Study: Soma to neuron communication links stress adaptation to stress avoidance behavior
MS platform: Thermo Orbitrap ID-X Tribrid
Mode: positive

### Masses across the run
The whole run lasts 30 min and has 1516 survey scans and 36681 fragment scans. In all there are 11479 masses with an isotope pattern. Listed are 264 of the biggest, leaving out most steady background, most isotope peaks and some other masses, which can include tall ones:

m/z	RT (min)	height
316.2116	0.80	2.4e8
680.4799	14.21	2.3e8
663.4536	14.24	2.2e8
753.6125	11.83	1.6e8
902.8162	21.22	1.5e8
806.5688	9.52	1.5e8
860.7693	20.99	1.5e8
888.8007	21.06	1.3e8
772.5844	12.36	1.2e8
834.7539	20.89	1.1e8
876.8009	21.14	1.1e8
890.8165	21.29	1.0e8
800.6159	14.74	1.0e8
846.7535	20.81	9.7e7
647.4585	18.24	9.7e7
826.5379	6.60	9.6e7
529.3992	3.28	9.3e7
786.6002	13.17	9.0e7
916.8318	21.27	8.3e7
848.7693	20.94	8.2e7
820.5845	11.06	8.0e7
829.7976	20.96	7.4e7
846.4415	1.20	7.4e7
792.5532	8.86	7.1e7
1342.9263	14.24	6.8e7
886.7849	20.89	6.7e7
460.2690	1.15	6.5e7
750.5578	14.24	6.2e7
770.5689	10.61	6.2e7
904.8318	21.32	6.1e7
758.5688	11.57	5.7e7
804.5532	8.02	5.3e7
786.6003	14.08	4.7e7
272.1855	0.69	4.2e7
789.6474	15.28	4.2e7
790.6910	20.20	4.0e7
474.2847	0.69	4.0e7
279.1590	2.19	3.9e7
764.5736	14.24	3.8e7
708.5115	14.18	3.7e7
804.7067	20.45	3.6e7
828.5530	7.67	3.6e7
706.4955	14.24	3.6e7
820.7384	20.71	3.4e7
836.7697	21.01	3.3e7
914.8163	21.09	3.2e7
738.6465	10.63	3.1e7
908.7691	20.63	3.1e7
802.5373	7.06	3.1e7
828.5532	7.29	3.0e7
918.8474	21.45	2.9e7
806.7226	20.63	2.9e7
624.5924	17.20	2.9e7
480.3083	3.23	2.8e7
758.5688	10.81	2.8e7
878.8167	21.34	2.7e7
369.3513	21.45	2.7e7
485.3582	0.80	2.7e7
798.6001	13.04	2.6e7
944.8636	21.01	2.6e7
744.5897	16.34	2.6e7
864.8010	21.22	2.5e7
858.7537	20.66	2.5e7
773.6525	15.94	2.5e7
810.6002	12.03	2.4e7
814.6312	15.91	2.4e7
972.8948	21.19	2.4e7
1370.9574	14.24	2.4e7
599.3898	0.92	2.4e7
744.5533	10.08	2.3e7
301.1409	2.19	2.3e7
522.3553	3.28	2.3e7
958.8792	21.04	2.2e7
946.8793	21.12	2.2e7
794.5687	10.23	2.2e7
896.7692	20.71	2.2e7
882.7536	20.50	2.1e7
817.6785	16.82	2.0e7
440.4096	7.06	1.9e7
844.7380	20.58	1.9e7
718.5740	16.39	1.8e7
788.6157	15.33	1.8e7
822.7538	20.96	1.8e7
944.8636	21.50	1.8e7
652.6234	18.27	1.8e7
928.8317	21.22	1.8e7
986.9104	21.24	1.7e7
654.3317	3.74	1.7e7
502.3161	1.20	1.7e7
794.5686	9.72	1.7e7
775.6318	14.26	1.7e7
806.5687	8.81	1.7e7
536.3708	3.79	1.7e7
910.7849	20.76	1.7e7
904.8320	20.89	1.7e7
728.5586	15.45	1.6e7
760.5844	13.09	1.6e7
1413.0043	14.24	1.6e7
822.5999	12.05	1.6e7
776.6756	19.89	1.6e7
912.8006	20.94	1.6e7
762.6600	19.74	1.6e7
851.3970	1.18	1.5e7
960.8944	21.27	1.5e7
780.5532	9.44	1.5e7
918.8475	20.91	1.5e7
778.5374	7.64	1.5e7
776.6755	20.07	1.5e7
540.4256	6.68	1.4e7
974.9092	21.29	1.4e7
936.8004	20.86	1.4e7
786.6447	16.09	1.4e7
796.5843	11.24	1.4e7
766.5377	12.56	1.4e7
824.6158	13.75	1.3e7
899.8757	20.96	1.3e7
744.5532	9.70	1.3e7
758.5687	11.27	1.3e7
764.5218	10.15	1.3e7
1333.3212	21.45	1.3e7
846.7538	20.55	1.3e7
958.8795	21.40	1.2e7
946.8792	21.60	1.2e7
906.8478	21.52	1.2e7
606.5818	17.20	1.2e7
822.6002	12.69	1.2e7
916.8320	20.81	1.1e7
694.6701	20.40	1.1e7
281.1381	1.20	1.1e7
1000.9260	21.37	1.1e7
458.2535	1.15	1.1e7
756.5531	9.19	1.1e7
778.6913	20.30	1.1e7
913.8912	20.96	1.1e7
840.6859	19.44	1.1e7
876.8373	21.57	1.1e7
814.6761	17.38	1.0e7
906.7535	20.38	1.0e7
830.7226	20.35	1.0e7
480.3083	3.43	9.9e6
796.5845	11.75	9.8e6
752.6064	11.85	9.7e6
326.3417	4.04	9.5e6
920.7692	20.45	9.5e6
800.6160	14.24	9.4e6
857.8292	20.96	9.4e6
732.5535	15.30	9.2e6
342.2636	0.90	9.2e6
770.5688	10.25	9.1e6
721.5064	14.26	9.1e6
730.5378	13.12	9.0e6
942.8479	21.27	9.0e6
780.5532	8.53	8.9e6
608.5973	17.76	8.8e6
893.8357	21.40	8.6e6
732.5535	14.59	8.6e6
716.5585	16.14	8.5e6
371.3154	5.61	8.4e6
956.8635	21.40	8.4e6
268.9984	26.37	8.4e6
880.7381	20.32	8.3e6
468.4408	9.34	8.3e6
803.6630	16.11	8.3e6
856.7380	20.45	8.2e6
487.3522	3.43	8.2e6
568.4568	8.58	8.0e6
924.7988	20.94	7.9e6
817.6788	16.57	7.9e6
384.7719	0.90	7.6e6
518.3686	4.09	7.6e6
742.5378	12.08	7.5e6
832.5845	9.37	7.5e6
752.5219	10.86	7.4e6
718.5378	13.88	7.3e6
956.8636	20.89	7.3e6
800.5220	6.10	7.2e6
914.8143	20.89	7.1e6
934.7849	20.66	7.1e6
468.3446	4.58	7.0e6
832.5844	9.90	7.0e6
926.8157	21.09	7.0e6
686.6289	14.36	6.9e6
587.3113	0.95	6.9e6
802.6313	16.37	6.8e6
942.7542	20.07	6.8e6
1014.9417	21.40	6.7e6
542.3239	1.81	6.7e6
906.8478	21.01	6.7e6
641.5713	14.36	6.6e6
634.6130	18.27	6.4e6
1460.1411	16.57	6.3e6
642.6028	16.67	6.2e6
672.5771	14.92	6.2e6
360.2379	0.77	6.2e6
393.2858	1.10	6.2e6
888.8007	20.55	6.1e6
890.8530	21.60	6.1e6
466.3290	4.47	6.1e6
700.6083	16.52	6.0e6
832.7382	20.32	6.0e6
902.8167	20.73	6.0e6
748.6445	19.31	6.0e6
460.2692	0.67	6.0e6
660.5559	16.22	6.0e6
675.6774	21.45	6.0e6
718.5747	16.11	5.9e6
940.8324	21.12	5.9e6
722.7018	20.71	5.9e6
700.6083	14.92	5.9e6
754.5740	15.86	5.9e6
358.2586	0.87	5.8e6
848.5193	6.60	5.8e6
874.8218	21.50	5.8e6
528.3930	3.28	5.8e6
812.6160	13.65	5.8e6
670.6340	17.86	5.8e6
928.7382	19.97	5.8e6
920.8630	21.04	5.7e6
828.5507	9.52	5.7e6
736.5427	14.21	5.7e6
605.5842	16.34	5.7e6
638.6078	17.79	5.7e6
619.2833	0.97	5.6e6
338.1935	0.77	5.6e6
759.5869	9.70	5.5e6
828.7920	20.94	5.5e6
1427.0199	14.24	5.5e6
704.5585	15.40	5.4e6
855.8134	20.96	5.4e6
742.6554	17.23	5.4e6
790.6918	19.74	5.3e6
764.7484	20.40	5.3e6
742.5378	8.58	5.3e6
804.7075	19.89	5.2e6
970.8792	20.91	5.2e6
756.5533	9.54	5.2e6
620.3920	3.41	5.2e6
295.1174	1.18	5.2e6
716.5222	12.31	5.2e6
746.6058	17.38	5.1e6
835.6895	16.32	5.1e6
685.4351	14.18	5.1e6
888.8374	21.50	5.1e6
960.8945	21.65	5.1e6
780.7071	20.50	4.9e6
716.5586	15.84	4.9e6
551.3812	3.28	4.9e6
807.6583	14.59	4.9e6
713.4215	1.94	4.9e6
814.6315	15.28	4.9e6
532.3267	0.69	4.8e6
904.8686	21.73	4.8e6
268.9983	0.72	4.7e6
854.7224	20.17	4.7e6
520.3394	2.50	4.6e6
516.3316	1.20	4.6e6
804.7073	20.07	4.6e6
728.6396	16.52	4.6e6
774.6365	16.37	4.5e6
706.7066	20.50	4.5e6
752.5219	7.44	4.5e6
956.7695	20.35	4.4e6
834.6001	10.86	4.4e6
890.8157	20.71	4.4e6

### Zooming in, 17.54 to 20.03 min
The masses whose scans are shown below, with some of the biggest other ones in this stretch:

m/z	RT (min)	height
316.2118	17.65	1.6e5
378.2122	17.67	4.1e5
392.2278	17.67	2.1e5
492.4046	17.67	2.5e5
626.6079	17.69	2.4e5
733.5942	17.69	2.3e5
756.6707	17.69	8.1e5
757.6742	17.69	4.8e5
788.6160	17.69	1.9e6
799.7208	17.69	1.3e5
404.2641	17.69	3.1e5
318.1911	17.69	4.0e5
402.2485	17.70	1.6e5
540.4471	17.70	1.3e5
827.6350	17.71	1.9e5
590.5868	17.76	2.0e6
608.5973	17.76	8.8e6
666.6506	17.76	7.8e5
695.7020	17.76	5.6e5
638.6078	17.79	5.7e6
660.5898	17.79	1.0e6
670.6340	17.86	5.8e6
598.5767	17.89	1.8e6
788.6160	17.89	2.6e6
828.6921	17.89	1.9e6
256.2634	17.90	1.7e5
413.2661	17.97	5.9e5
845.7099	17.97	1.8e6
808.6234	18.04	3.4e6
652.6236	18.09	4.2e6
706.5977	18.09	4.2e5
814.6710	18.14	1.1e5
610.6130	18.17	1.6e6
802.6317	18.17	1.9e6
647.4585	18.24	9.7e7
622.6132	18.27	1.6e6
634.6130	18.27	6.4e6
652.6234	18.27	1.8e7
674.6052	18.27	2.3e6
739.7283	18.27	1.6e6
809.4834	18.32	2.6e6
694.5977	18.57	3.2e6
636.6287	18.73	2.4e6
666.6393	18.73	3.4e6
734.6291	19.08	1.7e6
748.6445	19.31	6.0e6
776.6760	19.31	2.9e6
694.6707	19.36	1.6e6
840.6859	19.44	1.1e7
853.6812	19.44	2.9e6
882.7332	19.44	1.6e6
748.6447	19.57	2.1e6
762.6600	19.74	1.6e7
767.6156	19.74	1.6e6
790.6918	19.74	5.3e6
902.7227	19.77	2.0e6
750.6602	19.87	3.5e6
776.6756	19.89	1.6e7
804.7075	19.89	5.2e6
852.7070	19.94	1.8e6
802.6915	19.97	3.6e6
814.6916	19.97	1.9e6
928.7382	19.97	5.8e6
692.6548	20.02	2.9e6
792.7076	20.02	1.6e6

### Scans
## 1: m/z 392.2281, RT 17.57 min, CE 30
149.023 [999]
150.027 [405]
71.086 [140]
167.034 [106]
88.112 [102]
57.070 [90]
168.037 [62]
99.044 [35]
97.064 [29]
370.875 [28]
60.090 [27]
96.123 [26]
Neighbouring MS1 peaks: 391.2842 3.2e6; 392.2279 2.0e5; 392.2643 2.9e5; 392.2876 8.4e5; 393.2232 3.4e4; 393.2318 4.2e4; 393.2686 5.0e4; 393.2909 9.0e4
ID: Ion formula probably C18H34NO8+. The call may need more than this one scan. The spectrum may be mixed.
Peaks:
57.070: C4H9+
71.086: C5H11+
149.023: C8H5O3+
167.034: C8H7O4+

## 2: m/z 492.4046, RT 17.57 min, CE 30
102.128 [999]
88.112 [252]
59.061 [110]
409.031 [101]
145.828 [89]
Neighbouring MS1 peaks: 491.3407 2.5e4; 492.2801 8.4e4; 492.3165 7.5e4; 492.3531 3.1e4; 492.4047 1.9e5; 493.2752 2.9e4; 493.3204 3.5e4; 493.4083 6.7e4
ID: Ion formula probably C30H54NO4+. A better scan would help confirm this. The spectrum may be mixed.
Peaks:
88.112: C5H14N+
102.128: C6H16N+

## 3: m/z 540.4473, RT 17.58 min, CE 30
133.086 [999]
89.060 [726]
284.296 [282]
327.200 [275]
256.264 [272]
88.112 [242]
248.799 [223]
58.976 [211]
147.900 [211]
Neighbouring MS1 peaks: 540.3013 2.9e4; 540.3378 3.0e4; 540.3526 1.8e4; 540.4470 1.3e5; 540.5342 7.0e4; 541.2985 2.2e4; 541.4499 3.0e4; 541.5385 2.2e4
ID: Ion formula probably C28H62NO8+. Class: Organooxygen compounds. The spectrum may be mixed.
Peaks:
327.200: C14H31O8+

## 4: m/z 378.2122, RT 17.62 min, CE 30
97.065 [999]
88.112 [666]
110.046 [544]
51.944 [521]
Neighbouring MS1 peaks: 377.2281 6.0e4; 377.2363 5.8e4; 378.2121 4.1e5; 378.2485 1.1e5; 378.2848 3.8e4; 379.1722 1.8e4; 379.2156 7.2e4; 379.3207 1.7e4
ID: Ion formula probably C17H32NO8+. A better scan would help confirm this.
Peaks:
88.112: C5H14N+
97.065: C6H9O+

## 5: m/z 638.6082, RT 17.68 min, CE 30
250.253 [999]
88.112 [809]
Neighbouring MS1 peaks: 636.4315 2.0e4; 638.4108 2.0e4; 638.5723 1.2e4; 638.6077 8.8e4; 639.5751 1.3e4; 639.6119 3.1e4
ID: Probably Cer 40:1;O3, C40H79NO4, as [M+H]+. A better scan would help confirm this.
Peaks:
88.112: C5H14N+
250.253: C17H32N+

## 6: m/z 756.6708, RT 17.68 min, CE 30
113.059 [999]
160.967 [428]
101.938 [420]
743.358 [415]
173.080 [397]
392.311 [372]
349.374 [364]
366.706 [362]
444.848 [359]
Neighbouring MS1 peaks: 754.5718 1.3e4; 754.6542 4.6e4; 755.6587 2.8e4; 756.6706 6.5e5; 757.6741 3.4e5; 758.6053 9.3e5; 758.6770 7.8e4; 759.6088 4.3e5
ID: Ion formula probably C45H90NO7+. A better scan would help confirm this. Much of the strong signal is not assigned to this ion.

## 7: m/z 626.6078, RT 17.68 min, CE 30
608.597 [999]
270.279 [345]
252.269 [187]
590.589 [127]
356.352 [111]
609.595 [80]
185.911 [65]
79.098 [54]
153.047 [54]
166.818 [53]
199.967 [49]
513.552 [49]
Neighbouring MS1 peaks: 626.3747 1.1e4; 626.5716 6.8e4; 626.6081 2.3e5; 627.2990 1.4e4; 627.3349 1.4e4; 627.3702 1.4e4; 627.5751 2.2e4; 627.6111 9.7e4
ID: A weak lead: Cer 39:0;O3, C39H79NO4, [M+H]+.
Peaks:
270.279: C17H36NO+
356.352: C22H46NO2+
608.597: C39H78NO3+ (loss of H2O)

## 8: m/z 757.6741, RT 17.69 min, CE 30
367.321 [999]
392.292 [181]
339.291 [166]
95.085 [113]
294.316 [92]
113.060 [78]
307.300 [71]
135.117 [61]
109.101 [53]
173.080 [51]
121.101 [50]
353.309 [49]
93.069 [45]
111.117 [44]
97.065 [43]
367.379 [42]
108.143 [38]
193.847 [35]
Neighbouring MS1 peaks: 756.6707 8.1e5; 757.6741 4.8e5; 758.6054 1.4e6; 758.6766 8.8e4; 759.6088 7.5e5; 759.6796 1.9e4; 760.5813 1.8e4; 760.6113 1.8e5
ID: Ion formula probably C45H90NO7+. What was isolated is the M+1 isotope of that ion.

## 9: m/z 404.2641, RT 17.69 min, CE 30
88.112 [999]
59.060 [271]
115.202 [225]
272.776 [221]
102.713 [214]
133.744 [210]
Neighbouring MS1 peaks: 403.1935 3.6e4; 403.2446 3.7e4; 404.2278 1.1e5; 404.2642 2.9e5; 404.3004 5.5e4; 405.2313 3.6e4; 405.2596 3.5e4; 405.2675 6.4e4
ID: Ion formula probably C20H38NO7+. Another ion of the same compound would help confirm this. Much of the strong signal is not assigned to this ion.

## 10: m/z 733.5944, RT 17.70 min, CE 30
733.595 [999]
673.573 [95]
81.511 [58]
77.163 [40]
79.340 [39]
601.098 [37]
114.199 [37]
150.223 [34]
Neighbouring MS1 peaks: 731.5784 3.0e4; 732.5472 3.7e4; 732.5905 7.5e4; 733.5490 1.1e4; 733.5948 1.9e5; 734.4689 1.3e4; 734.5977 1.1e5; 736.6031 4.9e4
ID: Ion formula probably C43H82NaO7+. Another ion of the same compound would help confirm this.

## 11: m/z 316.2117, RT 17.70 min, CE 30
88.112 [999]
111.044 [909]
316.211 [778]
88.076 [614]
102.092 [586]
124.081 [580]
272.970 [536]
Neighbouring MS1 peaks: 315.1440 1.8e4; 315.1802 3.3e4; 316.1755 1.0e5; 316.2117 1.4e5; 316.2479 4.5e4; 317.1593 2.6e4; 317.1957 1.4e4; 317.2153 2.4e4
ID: Ion formula probably C16H30NO5+. The spectrum may be mixed.
Peaks:
88.076: C4H10NO+
88.112: C5H14N+
102.092: C5H12NO+
111.044: C6H7O2+
316.211: C16H30NO5+ precursor

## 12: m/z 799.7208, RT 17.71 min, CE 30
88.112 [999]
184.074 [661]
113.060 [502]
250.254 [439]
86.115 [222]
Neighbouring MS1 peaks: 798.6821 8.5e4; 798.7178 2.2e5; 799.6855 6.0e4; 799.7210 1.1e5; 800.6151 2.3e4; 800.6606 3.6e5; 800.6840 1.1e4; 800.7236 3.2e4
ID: Fragments with one fitting formula: 113.060 C6H9O2+, 88.112 C5H14N+.

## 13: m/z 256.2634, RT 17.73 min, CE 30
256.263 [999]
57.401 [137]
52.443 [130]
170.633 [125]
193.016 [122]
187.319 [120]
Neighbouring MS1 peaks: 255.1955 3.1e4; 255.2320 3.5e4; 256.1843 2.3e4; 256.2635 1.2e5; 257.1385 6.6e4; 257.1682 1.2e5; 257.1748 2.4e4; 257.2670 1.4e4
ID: Ion formula probably C16H34NO+. Possibly formed in the source.

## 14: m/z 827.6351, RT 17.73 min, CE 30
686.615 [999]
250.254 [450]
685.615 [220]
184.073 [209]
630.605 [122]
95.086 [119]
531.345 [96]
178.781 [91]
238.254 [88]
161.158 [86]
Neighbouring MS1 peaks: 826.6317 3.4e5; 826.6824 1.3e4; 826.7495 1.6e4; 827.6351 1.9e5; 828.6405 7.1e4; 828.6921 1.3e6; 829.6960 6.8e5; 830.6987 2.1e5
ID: Composition C47H89NO8P+; not identified further. What was isolated is the M+1 isotope of that ion.

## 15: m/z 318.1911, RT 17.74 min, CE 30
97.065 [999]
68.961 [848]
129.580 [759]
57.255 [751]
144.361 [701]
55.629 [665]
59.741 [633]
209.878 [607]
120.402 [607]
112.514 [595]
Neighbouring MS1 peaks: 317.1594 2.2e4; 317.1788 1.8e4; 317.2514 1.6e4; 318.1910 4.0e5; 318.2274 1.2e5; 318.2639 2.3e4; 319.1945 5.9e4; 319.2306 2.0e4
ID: Composition C15H28NO6+; not identified further. A better scan would help confirm this. Much of the strong signal is not assigned to this ion.

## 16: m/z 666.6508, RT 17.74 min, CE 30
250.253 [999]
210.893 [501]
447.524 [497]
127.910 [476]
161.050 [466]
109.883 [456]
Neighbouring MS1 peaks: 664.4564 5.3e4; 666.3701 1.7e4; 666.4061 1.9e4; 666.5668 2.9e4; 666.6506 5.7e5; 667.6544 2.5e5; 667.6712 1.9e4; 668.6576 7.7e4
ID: Likely inorganic or metal-containing ion.

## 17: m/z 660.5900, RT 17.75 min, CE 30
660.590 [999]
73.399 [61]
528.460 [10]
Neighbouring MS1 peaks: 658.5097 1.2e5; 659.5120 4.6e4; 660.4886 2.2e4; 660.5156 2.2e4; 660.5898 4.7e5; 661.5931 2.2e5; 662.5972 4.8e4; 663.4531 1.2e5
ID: Comes out with scan 5, and the two masses fit one molecule, C40H79NO4, as [M+H]+ there and [M+Na]+ here. That would make the ion C40H79NNaO4+.

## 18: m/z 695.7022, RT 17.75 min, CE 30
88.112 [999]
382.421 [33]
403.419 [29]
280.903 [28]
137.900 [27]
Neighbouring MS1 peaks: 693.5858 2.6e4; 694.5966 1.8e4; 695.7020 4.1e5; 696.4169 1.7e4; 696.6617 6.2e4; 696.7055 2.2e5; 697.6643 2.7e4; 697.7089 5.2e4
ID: Fragments with one fitting formula: 88.112 C5H14N+. Tentative formulas, best first: C44H91N2O3+, score 0.66. Top candidate: [M+H]+ of C44H90N2O3.

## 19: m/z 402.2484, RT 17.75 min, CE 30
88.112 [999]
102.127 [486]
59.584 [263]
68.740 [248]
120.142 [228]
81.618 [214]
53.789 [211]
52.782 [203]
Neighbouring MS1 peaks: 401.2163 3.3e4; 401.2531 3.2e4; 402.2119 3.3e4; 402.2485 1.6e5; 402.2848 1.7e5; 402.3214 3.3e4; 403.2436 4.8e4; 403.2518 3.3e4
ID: Ion formula probably C20H36NO7+. Another ion of the same compound would help confirm this. The spectrum may be mixed.
Peaks:
88.112: C5H14N+
102.127: C6H16N+

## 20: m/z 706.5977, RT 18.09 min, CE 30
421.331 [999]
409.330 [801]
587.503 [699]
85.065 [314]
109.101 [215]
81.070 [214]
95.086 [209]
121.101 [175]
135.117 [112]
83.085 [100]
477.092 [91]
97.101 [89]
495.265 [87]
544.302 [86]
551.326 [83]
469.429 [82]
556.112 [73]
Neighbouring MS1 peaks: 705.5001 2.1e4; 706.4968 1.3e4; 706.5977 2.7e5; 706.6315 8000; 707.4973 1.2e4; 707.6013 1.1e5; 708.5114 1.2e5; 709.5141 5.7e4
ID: Ion formula probably C43H80NO6+.
Peaks:
81.070: C6H9+
83.085: C6H11+
85.065: C5H9O+
95.086: C7H11+
97.101: C7H13+
109.101: C8H13+
121.101: C9H13+
135.117: C10H15+
409.330: C25H45O4+
421.331: C26H45O4+
587.503: C38H67O4+ (loss of C5H13NO2)

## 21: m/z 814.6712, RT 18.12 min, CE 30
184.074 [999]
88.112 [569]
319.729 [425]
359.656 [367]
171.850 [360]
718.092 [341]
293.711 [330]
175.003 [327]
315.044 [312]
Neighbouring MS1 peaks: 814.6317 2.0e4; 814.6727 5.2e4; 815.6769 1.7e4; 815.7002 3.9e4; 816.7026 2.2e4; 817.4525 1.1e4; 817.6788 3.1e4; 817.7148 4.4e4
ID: Level 4: C47H93NO7P+.
Peaks:
88.112: C5H14N+

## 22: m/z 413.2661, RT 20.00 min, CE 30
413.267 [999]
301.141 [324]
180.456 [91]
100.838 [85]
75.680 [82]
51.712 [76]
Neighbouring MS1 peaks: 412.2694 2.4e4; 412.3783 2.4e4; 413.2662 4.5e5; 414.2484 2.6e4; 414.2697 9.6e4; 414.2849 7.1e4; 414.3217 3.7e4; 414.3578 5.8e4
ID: Composition C24H38NaO4+; not identified further. A better scan would help confirm this.

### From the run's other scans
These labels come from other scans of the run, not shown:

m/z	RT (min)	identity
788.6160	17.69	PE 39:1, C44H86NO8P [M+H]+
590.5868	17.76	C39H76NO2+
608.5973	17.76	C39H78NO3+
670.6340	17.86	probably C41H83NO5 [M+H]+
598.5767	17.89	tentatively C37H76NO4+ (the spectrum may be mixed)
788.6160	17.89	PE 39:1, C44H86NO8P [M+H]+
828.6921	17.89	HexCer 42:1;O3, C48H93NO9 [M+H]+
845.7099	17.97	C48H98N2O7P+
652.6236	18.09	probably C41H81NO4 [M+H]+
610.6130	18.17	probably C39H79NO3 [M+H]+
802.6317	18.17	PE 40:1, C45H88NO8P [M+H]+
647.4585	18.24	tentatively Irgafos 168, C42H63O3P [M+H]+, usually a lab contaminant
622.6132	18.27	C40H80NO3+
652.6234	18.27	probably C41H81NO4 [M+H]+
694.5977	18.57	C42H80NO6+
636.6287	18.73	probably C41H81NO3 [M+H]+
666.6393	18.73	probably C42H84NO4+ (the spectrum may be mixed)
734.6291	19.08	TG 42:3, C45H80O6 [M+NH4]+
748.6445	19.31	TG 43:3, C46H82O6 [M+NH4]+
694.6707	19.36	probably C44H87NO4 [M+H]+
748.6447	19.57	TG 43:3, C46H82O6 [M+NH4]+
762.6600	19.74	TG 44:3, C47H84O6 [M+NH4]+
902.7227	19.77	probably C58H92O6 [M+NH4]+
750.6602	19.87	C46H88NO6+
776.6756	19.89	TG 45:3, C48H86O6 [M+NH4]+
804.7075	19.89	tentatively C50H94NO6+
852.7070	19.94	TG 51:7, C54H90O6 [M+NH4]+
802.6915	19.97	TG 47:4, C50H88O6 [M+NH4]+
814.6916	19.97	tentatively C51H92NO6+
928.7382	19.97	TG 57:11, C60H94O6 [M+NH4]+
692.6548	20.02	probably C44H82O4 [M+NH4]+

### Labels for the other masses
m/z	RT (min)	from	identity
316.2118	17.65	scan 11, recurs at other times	tentatively C16H30NO5+ (the spectrum may be mixed) (perhaps background, or a peak's tail)
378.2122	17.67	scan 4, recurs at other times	tentatively C17H32NO8+ (perhaps background, or a peak's tail)
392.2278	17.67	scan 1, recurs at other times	tentatively C18H34NO8+ (the spectrum may be mixed) (perhaps background, or a peak's tail)
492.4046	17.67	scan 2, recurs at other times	tentatively C30H54NO4+ (the spectrum may be mixed) (perhaps background, or a peak's tail)
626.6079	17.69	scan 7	tentatively Cer 39:0;O3, C39H79NO4 [M+H]+
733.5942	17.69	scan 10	tentatively C43H82NaO7+
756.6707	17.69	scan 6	tentatively C45H90NO7+ (the spectrum may be mixed)
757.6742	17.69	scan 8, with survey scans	probably an isotope peak of 756.6707
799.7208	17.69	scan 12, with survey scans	probably an isotope peak of 798.7178
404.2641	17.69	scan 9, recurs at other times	tentatively C20H38NO7+ (the spectrum may be mixed) (perhaps background, or a peak's tail)
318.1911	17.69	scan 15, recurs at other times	probably C15H28NO6+ (the spectrum may be mixed) (perhaps background, or a peak's tail)
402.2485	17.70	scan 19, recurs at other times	tentatively C20H36NO7+ (the spectrum may be mixed) (perhaps background, or a peak's tail)
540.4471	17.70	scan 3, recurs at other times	tentatively C28H62NO8+ (the spectrum may be mixed) (perhaps background, or a peak's tail)
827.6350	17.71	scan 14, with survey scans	probably an isotope peak of 826.6317
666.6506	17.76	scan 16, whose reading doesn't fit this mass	no label
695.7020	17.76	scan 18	no label
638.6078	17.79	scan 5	likely Cer 40:1;O3, C40H79NO4 [M+H]+
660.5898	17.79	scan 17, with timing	probably [M+Na]+ of the molecule that gives 638.6078 (likely Cer 40:1;O3)
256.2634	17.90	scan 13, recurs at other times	tentatively C16H34NO+ (perhaps background, or a peak's tail)
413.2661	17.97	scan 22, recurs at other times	probably C24H38NaO4+ (perhaps background, or a peak's tail)
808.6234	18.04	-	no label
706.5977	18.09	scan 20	tentatively C43H80NO6+
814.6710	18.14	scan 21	C47H93NO7P+
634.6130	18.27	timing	probably [M+H-H2O]+ of the molecule that gives 652.6234 (C41H81NO4)
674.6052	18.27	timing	probably [M+Na]+ of the molecule that gives 652.6234 (C41H81NO4)
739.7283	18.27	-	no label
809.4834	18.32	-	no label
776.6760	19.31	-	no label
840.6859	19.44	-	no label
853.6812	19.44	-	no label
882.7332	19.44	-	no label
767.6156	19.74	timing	probably [M+Na]+ of the molecule that gives 762.6600 (TG 44:3)
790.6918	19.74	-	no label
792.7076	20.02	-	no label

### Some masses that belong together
- At 17.79 min, 2 masses probably come from one molecule, likely Cer 40:1;O3 (C40H79NO4): 638.6078 [M+H]+ and 660.5898 [M+Na]+.
- At 18.27 min, 3 masses probably come from one molecule, C41H81NO4: 652.6234 [M+H]+, 674.6052 [M+Na]+ and 634.6130 [M+H-H2O]+.
- At 19.74 min, 2 masses probably come from one molecule, TG 44:3 (C47H84O6): 762.6600 [M+NH4]+ and 767.6156 [M+Na]+.